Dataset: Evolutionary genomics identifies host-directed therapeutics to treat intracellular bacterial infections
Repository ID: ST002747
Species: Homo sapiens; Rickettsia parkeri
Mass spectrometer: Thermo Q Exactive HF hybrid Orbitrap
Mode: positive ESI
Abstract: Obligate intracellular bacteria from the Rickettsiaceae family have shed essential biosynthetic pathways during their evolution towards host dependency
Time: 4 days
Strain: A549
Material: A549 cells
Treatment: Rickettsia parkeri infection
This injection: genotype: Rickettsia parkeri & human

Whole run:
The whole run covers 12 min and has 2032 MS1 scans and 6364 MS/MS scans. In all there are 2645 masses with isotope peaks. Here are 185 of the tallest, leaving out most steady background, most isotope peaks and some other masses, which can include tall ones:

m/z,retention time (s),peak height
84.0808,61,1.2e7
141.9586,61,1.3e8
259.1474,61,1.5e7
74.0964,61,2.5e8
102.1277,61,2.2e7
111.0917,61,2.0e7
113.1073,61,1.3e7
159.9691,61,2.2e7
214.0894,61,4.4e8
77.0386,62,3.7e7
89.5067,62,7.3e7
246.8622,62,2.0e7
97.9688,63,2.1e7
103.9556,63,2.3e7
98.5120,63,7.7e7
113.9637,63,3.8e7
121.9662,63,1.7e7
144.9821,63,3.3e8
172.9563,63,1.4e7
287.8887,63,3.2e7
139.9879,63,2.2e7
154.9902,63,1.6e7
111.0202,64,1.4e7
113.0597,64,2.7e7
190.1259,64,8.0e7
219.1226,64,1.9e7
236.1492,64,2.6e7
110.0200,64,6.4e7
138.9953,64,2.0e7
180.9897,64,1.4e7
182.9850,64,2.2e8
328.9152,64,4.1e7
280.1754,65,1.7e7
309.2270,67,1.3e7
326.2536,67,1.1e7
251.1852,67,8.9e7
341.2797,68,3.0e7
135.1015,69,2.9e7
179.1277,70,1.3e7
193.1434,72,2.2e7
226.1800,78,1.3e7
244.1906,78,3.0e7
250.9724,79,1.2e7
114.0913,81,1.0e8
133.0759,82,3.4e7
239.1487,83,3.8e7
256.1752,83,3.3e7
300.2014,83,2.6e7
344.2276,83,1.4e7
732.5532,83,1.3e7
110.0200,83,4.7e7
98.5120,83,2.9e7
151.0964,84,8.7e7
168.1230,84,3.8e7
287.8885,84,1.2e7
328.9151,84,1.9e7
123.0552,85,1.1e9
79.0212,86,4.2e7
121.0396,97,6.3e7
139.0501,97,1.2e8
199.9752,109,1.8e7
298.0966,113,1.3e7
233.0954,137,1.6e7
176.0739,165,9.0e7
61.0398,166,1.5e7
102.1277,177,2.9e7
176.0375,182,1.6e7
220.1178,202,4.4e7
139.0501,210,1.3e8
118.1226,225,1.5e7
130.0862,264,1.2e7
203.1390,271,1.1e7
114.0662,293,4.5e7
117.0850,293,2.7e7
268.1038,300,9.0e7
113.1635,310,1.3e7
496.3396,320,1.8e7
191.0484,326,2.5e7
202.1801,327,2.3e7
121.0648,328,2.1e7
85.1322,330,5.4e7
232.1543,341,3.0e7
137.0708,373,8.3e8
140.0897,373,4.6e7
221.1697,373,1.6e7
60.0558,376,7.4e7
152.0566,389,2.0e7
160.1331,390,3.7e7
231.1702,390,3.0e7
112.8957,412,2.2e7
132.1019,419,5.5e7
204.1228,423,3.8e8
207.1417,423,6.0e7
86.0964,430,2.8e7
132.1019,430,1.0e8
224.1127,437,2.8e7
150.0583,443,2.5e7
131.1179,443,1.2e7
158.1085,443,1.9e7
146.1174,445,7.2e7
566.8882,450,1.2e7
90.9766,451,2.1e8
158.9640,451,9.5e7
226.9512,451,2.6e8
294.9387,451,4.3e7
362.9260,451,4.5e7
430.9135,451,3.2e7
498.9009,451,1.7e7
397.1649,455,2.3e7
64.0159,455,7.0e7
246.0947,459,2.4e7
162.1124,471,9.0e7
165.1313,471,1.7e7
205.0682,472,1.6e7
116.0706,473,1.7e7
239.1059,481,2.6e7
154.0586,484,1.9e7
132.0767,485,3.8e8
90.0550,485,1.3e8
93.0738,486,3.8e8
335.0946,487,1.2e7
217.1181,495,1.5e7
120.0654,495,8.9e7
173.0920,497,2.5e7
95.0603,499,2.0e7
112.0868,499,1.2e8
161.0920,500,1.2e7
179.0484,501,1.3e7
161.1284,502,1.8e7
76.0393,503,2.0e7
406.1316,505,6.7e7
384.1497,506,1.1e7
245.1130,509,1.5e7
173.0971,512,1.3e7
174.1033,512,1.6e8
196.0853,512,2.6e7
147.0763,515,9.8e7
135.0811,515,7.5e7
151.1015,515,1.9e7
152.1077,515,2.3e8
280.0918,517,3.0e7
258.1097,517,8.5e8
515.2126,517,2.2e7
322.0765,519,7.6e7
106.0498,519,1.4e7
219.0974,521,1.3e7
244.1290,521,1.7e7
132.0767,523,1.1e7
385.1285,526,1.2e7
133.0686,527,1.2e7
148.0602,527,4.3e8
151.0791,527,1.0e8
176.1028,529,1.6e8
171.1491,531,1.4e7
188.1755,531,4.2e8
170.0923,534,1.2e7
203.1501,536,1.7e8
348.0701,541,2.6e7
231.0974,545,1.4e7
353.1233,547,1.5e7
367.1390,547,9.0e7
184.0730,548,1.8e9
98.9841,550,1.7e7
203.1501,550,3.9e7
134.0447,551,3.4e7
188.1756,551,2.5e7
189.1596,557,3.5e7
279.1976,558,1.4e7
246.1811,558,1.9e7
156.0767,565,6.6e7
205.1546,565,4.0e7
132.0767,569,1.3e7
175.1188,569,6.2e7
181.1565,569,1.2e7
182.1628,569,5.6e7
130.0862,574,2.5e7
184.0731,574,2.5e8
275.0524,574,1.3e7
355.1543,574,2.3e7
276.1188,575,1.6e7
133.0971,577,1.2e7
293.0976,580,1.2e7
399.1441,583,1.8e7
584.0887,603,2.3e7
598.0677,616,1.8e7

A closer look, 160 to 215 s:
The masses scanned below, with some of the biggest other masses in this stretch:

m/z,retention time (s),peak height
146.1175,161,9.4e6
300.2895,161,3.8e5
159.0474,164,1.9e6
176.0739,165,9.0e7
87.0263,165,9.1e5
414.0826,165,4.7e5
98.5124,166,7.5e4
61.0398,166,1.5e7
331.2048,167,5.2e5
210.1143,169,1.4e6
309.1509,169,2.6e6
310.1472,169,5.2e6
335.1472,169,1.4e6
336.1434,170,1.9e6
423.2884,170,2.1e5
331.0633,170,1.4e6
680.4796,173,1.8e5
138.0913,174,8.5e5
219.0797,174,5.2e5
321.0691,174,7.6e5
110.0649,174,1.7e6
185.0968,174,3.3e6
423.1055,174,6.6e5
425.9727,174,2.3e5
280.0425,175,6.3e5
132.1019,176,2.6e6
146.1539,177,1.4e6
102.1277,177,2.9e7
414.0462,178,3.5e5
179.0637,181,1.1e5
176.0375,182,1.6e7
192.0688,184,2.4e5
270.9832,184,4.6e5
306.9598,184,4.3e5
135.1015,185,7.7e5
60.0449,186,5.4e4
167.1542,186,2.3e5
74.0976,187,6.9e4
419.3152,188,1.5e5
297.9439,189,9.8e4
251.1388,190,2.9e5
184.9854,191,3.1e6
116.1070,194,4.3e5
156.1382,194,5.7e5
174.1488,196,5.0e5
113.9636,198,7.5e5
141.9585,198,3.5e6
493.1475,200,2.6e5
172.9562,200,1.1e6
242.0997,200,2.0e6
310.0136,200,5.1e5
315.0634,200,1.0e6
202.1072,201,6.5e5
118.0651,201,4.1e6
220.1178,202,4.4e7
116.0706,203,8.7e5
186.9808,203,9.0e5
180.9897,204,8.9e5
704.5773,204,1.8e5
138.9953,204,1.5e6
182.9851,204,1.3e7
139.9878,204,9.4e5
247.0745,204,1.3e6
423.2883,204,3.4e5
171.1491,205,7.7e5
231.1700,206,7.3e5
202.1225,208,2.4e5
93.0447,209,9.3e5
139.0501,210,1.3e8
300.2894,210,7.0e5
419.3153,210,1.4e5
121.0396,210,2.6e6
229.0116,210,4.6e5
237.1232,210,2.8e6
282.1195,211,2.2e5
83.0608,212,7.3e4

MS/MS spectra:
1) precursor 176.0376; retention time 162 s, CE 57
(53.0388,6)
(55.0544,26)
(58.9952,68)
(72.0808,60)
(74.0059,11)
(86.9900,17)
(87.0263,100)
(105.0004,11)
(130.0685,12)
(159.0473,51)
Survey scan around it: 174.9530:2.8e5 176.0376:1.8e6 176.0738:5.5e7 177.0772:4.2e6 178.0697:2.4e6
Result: The ion is C6H10NO3S+. Class: Carboxylic acids and derivatives.
Candidates, with the chance of each:
6-methyl-5-oxothiomorpholine-3-carboxylic acid, CC1SCC(C(=O)O)NC1=O as [M+H]+ (0.26)
2-amino-3-(2-hydroxypropanoylsulfanyl)propanoic acid, CC(O)C(=O)SCC(N)C(=O)O as [M+H-H2O]+ (0.04)
CC(O)C1=NC(C(=O)O)CS1 as [M+H]+ (0.04)
5-methyl-6-oxothiomorpholine-3-carboxylic acid, CC1NC(C(=O)O)CSC1=O as [M+H]+ (0.03)
not listed (0.63)

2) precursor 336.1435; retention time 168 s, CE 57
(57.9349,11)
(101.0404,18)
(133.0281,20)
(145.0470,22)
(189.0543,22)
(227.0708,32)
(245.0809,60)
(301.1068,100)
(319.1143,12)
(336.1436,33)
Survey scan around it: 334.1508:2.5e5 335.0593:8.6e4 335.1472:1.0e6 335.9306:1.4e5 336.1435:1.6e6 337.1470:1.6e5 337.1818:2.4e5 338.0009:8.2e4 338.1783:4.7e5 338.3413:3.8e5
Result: Mass differences fit H2O + NH3 to 301.1068, C3H9NO2 to 245.0809. Candidate ion formulas, none certain: C17H22NO6+, score 0.79. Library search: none.

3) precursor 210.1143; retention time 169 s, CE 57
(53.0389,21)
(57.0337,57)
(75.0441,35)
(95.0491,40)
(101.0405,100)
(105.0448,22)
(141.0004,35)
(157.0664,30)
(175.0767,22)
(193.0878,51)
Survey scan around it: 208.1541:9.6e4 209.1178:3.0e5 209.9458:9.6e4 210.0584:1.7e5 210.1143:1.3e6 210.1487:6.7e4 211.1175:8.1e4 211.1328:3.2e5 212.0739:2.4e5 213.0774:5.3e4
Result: Mass differences fit NH3 to 193.0878, H2O + NH3 to 175.0767. Best ion formula, uncertain: C11H16NO3+.

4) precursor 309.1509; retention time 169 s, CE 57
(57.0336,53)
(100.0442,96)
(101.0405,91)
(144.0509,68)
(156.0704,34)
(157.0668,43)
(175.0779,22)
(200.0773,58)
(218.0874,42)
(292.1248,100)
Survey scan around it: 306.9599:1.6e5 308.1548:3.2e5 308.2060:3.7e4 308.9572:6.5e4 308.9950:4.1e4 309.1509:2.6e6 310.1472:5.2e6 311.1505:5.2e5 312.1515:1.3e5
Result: Mass differences fit NH3 to 292.1248, C3H9NO2 to 218.0874. Low-mass fragments fit 57.0336 C3H5O+. No formula scored well. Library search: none.

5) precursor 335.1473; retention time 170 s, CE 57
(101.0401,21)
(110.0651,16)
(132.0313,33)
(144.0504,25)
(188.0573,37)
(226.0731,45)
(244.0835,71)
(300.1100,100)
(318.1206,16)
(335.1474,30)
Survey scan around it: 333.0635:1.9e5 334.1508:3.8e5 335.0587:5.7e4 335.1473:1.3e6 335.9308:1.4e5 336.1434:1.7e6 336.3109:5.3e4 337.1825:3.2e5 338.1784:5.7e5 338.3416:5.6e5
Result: Mass differences fit NH3 to 318.1206, H2O + NH3 to 300.1100, C3H9NO2 to 244.0835. No formula scored well. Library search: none.

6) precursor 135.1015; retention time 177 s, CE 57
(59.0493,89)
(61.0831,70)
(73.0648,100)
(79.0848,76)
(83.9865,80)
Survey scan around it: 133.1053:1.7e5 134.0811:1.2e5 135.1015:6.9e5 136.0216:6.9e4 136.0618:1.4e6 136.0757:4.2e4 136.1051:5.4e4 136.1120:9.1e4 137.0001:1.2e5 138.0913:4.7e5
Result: Ion C6H15O3+, likely [M+H]+ of C6H14O3; structure open. Some main peaks are unassigned, so the spectrum may be mixed.

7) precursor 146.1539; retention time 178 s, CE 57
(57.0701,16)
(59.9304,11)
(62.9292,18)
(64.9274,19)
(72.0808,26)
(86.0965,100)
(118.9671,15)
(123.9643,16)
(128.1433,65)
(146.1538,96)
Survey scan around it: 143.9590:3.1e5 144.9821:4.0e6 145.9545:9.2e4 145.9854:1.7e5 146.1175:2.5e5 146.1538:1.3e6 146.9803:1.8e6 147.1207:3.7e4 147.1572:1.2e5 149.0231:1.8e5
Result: Ion C8H20NO+, likely [M+H]+ of C8H19NO; structure open.
Candidates for C8H19NO [M+H]+, with the chance of each:
N,N-dibutylhydroxylamine, CCCCN(O)CCCC (0.07)
4-(butylamino)butan-2-ol, CCCCNCCC(C)O (0.05)
not listed (0.88)

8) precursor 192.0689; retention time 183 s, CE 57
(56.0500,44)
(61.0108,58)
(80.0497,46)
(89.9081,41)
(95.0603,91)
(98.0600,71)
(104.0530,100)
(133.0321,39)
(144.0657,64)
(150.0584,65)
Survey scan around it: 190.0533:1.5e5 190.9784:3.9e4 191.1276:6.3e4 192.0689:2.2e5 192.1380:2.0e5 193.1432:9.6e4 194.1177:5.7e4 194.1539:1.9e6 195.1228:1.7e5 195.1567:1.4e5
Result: Mass differences fit C2H2O to 150.0584, CH4S to 144.0657. [M+H]+ of C7H13NO3S, probably N-acetyl-dl-methionine, CSCCC(NC(C)=O)C(=O)O. Class: Carboxylic acids and derivatives.
Candidates for C7H13NO3S [M+H]+, with the chance of each:
N-acetyl-dl-methionine, CSCCC(NC(C)=O)C(=O)O (0.86)
not listed (0.14)

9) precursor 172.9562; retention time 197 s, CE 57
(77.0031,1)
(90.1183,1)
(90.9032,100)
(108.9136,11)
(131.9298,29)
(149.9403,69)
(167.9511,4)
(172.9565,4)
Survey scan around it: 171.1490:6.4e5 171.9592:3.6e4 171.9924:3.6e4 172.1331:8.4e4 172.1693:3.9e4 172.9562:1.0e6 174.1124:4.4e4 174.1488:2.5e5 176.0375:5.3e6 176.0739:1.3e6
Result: Likely inorganic or metal-containing ion.

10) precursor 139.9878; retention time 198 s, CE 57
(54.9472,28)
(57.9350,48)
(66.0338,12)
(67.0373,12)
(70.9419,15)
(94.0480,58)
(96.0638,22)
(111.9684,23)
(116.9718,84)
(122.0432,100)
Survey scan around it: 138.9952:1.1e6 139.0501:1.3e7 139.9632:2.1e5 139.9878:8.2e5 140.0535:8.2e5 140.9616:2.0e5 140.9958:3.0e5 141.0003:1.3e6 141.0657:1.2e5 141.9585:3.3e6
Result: Likely inorganic or metal-containing ion. This scan alone may not settle the call. The spectrum may be mixed.

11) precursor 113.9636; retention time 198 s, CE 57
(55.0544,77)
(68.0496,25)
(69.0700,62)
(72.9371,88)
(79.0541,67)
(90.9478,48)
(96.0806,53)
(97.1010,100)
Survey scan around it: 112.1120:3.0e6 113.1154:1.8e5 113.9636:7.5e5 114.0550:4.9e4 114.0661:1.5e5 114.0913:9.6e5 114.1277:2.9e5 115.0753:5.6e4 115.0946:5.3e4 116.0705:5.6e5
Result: Likely iron adduct ion: FeC2H4NO+. This scan alone may not settle the call. The spectrum may be mixed.

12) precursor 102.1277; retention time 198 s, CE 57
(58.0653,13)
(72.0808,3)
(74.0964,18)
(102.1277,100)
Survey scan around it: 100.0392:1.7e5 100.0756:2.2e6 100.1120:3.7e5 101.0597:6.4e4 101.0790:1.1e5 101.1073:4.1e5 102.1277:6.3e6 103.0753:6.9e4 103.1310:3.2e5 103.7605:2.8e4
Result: Mass differences fit C2H4 to 74.0964. [M+H]+ of C6H15N, probably Triethylamine, CCN(CC)CC. Class: Organonitrogen compounds.
Candidates for C6H15N [M+H]+, with the chance of each:
Triethylamine, CCN(CC)CC (0.77)
not listed (0.23)

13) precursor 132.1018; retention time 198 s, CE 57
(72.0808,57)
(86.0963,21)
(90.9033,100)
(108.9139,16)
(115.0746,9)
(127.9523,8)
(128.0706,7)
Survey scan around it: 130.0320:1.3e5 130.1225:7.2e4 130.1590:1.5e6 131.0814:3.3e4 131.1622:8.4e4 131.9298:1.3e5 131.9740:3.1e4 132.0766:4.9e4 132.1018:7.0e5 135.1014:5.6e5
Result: Mass differences fit CH2O2 to 86.0963, C2H4O2 to 72.0808. Ion C6H14NO2+, likely [M+H]+ of C6H13NO2; structure open. Some main peaks are unassigned, so the spectrum may be mixed.

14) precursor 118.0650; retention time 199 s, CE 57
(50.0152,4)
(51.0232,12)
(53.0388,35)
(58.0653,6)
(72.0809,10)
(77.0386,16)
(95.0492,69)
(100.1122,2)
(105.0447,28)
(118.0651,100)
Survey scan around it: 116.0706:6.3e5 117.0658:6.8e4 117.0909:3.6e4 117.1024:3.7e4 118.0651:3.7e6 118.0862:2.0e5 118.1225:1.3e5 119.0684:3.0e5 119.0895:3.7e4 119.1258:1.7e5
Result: The ion is C8H8N+.

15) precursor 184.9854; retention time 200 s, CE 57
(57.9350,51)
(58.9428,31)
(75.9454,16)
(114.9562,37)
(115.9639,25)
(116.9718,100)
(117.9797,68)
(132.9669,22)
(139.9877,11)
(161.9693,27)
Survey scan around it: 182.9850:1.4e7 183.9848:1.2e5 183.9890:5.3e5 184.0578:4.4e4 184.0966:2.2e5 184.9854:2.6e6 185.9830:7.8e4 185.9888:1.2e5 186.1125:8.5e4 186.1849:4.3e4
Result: Likely inorganic or metal-containing ion.

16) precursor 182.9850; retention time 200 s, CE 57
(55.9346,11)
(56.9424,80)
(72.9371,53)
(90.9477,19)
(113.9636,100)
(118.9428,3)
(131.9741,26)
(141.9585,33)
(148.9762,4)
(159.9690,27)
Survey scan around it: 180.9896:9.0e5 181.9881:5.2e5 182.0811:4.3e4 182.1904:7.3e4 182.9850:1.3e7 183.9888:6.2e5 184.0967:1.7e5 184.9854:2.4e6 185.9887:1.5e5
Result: Likely inorganic or metal-containing ion.

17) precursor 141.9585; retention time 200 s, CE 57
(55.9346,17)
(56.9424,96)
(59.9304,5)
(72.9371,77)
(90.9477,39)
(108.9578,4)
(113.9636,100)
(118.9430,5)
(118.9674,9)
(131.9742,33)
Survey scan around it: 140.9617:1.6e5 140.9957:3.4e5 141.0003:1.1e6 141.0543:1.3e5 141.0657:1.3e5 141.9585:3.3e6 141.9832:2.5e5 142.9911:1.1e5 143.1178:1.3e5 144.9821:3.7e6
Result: Likely inorganic or metal-containing ion.

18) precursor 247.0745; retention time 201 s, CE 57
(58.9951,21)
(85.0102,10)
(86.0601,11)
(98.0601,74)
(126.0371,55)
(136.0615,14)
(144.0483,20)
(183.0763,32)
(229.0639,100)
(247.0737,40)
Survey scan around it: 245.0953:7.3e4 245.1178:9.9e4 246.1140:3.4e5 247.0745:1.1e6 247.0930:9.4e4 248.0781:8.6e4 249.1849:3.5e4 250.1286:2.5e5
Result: Mass differences fit H2O to 229.0639. Ion C9H15N2O4S+, likely [M+H]+ of C9H14N2O4S; structure open. Class: Carboxylic acids and derivatives.

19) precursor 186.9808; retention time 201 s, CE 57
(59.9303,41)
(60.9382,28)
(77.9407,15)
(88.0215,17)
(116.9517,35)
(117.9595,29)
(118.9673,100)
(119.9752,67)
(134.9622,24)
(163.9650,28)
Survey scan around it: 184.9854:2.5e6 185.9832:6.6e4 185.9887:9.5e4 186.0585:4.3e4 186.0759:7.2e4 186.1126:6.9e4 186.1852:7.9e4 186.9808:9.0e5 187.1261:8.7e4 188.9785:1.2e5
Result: Likely inorganic or metal-containing ion.

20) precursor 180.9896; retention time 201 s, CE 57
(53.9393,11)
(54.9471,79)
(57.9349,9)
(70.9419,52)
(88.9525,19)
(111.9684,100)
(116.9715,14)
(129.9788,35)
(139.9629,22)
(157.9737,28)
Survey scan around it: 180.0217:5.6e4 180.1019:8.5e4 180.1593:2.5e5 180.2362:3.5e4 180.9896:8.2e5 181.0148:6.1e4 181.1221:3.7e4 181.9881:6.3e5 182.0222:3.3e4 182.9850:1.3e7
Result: Likely inorganic or metal-containing ion.

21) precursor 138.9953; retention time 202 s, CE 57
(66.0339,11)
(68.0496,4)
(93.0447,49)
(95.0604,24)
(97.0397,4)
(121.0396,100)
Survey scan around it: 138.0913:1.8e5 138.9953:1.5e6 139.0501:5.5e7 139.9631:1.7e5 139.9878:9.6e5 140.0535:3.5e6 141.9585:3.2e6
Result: Likely inorganic or metal-containing ion. This scan alone may not settle the call. The spectrum may be mixed.

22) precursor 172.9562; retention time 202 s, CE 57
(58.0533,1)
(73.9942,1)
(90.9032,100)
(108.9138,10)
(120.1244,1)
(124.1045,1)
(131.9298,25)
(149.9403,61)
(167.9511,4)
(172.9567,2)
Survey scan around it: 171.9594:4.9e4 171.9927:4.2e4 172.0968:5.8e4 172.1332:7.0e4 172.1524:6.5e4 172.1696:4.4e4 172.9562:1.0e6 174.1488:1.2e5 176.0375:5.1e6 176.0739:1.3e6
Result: Likely inorganic or metal-containing ion.

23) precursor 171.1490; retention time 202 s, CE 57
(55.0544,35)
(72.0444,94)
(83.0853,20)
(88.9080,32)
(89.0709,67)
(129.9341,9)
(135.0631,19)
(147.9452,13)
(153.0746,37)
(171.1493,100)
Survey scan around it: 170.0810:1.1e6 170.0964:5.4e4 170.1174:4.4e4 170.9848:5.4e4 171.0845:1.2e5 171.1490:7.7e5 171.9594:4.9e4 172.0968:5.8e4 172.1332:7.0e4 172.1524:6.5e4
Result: [M+H]+ of C9H18N2O, probably 3-Cyclohexyl-1,1-dimethylurea, CN(C)C(=O)NC1CCCCC1.
Candidates for C9H18N2O [M+H]+, with the chance of each:
3-Cyclohexyl-1,1-dimethylurea, CN(C)C(=O)NC1CCCCC1 (0.70)
not listed (0.30)

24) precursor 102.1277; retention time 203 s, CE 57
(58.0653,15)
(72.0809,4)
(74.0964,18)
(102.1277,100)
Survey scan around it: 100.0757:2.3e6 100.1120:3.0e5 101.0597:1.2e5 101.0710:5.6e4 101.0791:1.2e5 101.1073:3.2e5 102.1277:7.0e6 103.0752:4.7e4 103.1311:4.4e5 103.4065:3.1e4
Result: Mass differences fit C2H4 to 74.0964. [M+H]+ of C6H15N, probably Triethylamine, CCN(CC)CC. Class: Organonitrogen compounds.
Candidates for C6H15N [M+H]+, with the chance of each:
Triethylamine, CCN(CC)CC (0.77)
not listed (0.23)

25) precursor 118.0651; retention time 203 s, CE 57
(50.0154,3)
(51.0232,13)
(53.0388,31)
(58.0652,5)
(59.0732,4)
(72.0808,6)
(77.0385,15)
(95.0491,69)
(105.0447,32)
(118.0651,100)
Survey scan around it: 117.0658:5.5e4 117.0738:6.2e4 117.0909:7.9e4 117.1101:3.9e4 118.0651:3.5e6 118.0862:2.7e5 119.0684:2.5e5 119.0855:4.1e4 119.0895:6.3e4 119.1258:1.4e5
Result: Best ion formula, uncertain: C8H8N+.

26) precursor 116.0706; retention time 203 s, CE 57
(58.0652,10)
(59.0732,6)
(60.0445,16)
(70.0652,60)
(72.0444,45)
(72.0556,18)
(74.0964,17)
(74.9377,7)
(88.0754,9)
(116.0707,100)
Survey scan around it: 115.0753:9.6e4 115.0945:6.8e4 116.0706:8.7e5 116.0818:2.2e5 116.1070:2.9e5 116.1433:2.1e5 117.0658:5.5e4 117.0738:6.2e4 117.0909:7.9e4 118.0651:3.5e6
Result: Mass differences fit CO to 88.0754, CH2O2 to 70.0652. [M+H]+ of C5H9NO2; a weak lead is Proline, O=C(O)C1CCCN1 or something close to it. Class: Carboxylic acids and derivatives.
Candidates for C5H9NO2 [M+H]+, with the chance of each:
Proline, O=C(O)C1CCCN1 (0.37)
not listed (0.63)

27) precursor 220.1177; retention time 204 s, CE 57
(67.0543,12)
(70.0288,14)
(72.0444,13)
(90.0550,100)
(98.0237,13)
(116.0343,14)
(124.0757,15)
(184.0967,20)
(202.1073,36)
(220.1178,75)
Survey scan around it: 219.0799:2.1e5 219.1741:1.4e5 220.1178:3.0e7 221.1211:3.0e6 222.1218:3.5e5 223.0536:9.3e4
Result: pantothenic acid, C9H17NO5, [M+H]+, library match (level 2). SMILES CC(C)(CO)C(O)C(=O)NCCC(=O)O. Belongs to Organooxygen compounds.

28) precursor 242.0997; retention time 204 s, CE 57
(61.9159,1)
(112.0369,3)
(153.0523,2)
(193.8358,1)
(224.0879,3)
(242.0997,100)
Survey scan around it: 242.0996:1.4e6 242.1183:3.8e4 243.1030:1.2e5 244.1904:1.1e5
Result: Comes out with scan 27, and together they fit one molecule, C9H17NO5, as [M+H]+ there and [M+Na]+ here. The ion is then C9H17NNaO5+.

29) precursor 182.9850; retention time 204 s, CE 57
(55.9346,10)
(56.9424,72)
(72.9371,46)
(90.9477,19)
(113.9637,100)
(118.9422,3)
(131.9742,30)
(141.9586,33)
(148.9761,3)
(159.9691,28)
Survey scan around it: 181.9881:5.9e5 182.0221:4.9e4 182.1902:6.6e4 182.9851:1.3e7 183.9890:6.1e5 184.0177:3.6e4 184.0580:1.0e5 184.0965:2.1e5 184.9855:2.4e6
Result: Likely inorganic or metal-containing ion.

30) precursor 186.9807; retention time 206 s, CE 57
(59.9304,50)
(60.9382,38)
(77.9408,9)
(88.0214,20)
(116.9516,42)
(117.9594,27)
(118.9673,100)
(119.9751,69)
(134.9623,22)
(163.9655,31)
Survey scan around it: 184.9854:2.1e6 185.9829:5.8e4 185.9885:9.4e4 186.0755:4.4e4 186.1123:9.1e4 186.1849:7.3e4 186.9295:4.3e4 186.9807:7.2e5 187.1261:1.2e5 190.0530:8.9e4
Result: Likely inorganic or metal-containing ion.

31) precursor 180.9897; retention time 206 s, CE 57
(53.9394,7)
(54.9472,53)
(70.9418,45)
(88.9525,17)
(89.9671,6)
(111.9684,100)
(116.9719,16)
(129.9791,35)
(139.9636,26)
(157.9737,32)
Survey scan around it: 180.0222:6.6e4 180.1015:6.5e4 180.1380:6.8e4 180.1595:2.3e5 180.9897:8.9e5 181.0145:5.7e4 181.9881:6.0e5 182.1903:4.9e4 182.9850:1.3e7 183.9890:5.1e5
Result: Likely inorganic or metal-containing ion.

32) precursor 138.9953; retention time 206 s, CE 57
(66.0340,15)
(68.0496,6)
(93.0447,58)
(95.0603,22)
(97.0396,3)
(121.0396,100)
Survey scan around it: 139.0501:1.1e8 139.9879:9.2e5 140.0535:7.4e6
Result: Likely inorganic or metal-containing ion. This scan alone may not settle the call. The spectrum may be mixed.

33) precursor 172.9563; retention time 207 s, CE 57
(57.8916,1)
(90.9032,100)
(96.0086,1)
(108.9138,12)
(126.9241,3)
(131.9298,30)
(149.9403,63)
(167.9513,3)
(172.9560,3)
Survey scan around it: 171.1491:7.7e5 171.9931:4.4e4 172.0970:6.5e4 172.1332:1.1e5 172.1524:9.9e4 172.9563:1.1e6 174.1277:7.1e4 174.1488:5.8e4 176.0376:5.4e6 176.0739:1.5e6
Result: Likely inorganic or metal-containing ion.

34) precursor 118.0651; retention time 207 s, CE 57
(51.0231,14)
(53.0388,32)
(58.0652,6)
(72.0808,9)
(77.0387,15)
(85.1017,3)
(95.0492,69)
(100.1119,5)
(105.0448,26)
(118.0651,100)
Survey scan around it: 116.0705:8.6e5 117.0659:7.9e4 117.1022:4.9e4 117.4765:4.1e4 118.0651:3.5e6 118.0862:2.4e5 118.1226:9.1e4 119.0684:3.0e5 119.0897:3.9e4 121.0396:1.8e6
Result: The ion is C8H8N+.

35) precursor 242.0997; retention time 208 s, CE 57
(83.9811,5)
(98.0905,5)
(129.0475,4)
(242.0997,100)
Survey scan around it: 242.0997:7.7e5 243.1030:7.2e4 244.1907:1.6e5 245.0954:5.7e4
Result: Comes out with scan 27, and together they fit one molecule, C9H17NO5, as [M+H]+ there and [M+Na]+ here. So this ion is probably C9H17NNaO5+.

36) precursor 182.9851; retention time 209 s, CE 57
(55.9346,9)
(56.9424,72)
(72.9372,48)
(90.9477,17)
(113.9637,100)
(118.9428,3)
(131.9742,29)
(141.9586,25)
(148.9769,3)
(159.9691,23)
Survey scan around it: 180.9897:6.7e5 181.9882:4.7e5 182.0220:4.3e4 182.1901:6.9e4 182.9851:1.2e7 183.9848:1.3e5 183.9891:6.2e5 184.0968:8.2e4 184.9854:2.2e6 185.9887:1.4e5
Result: Likely inorganic or metal-containing ion.

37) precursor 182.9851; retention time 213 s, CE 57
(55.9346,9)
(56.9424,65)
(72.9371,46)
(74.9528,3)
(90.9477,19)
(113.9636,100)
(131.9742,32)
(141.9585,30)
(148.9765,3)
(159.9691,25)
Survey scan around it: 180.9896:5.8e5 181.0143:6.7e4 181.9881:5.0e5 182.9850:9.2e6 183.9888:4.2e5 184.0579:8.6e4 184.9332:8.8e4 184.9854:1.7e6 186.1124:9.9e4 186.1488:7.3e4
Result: Likely inorganic or metal-containing ion.

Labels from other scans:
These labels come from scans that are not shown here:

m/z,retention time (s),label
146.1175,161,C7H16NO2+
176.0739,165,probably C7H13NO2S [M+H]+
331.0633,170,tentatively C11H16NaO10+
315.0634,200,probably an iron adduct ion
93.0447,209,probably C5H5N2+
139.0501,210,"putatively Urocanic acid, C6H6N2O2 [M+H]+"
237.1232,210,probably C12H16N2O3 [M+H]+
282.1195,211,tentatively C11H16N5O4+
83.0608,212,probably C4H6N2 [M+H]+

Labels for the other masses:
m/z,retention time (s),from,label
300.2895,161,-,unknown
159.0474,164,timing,probably [M+H-NH3]+ of the molecule that gives 176.0739 (C7H13NO2S)
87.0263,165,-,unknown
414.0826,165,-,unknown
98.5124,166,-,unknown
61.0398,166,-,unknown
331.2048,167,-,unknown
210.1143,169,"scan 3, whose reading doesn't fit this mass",unknown
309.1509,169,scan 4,unknown
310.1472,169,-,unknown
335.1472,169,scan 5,unknown
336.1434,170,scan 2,unknown
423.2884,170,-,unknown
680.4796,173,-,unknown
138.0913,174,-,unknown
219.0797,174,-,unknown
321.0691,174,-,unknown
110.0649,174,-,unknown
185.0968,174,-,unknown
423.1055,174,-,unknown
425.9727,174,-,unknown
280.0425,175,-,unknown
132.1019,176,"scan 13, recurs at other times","probably C6H13NO2 [M+H]+ (the spectrum may be mixed) (perhaps background, or a peak's tail)"
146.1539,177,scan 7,probably C8H19NO [M+H]+
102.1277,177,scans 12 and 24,"likely Triethylamine, C6H15N [M+H]+, usually a lab contaminant"
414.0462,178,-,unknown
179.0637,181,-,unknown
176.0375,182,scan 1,C6H10NO3S+
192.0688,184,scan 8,"likely N-acetyl-dl-methionine, C7H13NO3S [M+H]+"
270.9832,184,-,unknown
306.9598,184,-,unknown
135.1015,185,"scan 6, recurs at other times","probably C6H14O3 [M+H]+ (the spectrum may be mixed) (perhaps background, or a peak's tail)"
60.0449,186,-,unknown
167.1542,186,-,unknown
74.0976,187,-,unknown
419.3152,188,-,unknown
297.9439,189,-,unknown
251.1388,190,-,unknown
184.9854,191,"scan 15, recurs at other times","probably an inorganic or metal-containing ion (perhaps background, or a peak's tail)"
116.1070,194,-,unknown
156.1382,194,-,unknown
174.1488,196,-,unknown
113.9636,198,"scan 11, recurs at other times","probably an iron adduct ion (perhaps background, or a peak's tail)"
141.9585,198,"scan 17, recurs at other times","probably an inorganic or metal-containing ion (perhaps background, or a peak's tail)"
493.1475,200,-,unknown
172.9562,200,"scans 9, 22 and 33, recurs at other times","probably an inorganic or metal-containing ion (perhaps background, or a peak's tail)"
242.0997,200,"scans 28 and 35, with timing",probably [M+Na]+ of the molecule that gives 220.1178 (putatively pantothenic acid)
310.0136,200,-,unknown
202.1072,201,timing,probably [M+H-H2O]+ of the molecule that gives 220.1178 (putatively pantothenic acid)
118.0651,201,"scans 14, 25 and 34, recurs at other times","probably C8H8N+ (perhaps background, or a peak's tail)"
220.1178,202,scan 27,"putatively pantothenic acid, C9H17NO5 [M+H]+"
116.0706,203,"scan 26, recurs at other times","tentatively Proline or an isomer, C5H9NO2 [M+H]+ (perhaps background, or a peak's tail)"
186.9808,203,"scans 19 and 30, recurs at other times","probably an inorganic or metal-containing ion (perhaps background, or a peak's tail)"
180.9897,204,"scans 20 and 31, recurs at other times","probably an inorganic or metal-containing ion (perhaps background, or a peak's tail)"
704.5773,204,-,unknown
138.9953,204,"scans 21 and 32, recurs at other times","probably an inorganic or metal-containing ion (perhaps background, or a peak's tail)"
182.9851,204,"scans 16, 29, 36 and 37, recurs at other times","probably an inorganic or metal-containing ion (perhaps background, or a peak's tail)"
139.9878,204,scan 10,probably an inorganic or metal-containing ion
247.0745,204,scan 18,probably C9H14N2O4S [M+H]+
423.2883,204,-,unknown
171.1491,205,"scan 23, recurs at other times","likely 3-Cyclohexyl-1,1-dimethylurea, C9H18N2O [M+H]+ (perhaps background, or a peak's tail)"
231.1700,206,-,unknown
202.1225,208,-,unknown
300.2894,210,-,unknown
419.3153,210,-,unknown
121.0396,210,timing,probably [M+H-H2O]+ of the molecule that gives 139.0501 (putatively Urocanic acid)
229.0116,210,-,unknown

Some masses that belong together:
- At 165 s, 2 masses probably come from one molecule, C7H13NO2S: 176.0739 [M+H]+ and 159.0474 [M+H-NH3]+.
- At 202 s, 3 masses probably come from one molecule, putatively pantothenic acid (C9H17NO5): 220.1178 [M+H]+, 242.0997 [M+Na]+ and 202.1072 [M+H-H2O]+.
- At 210 s, 2 masses probably come from one molecule, putatively Urocanic acid (C6H6N2O2): 139.0501 [M+H]+ and 121.0396 [M+H-H2O]+.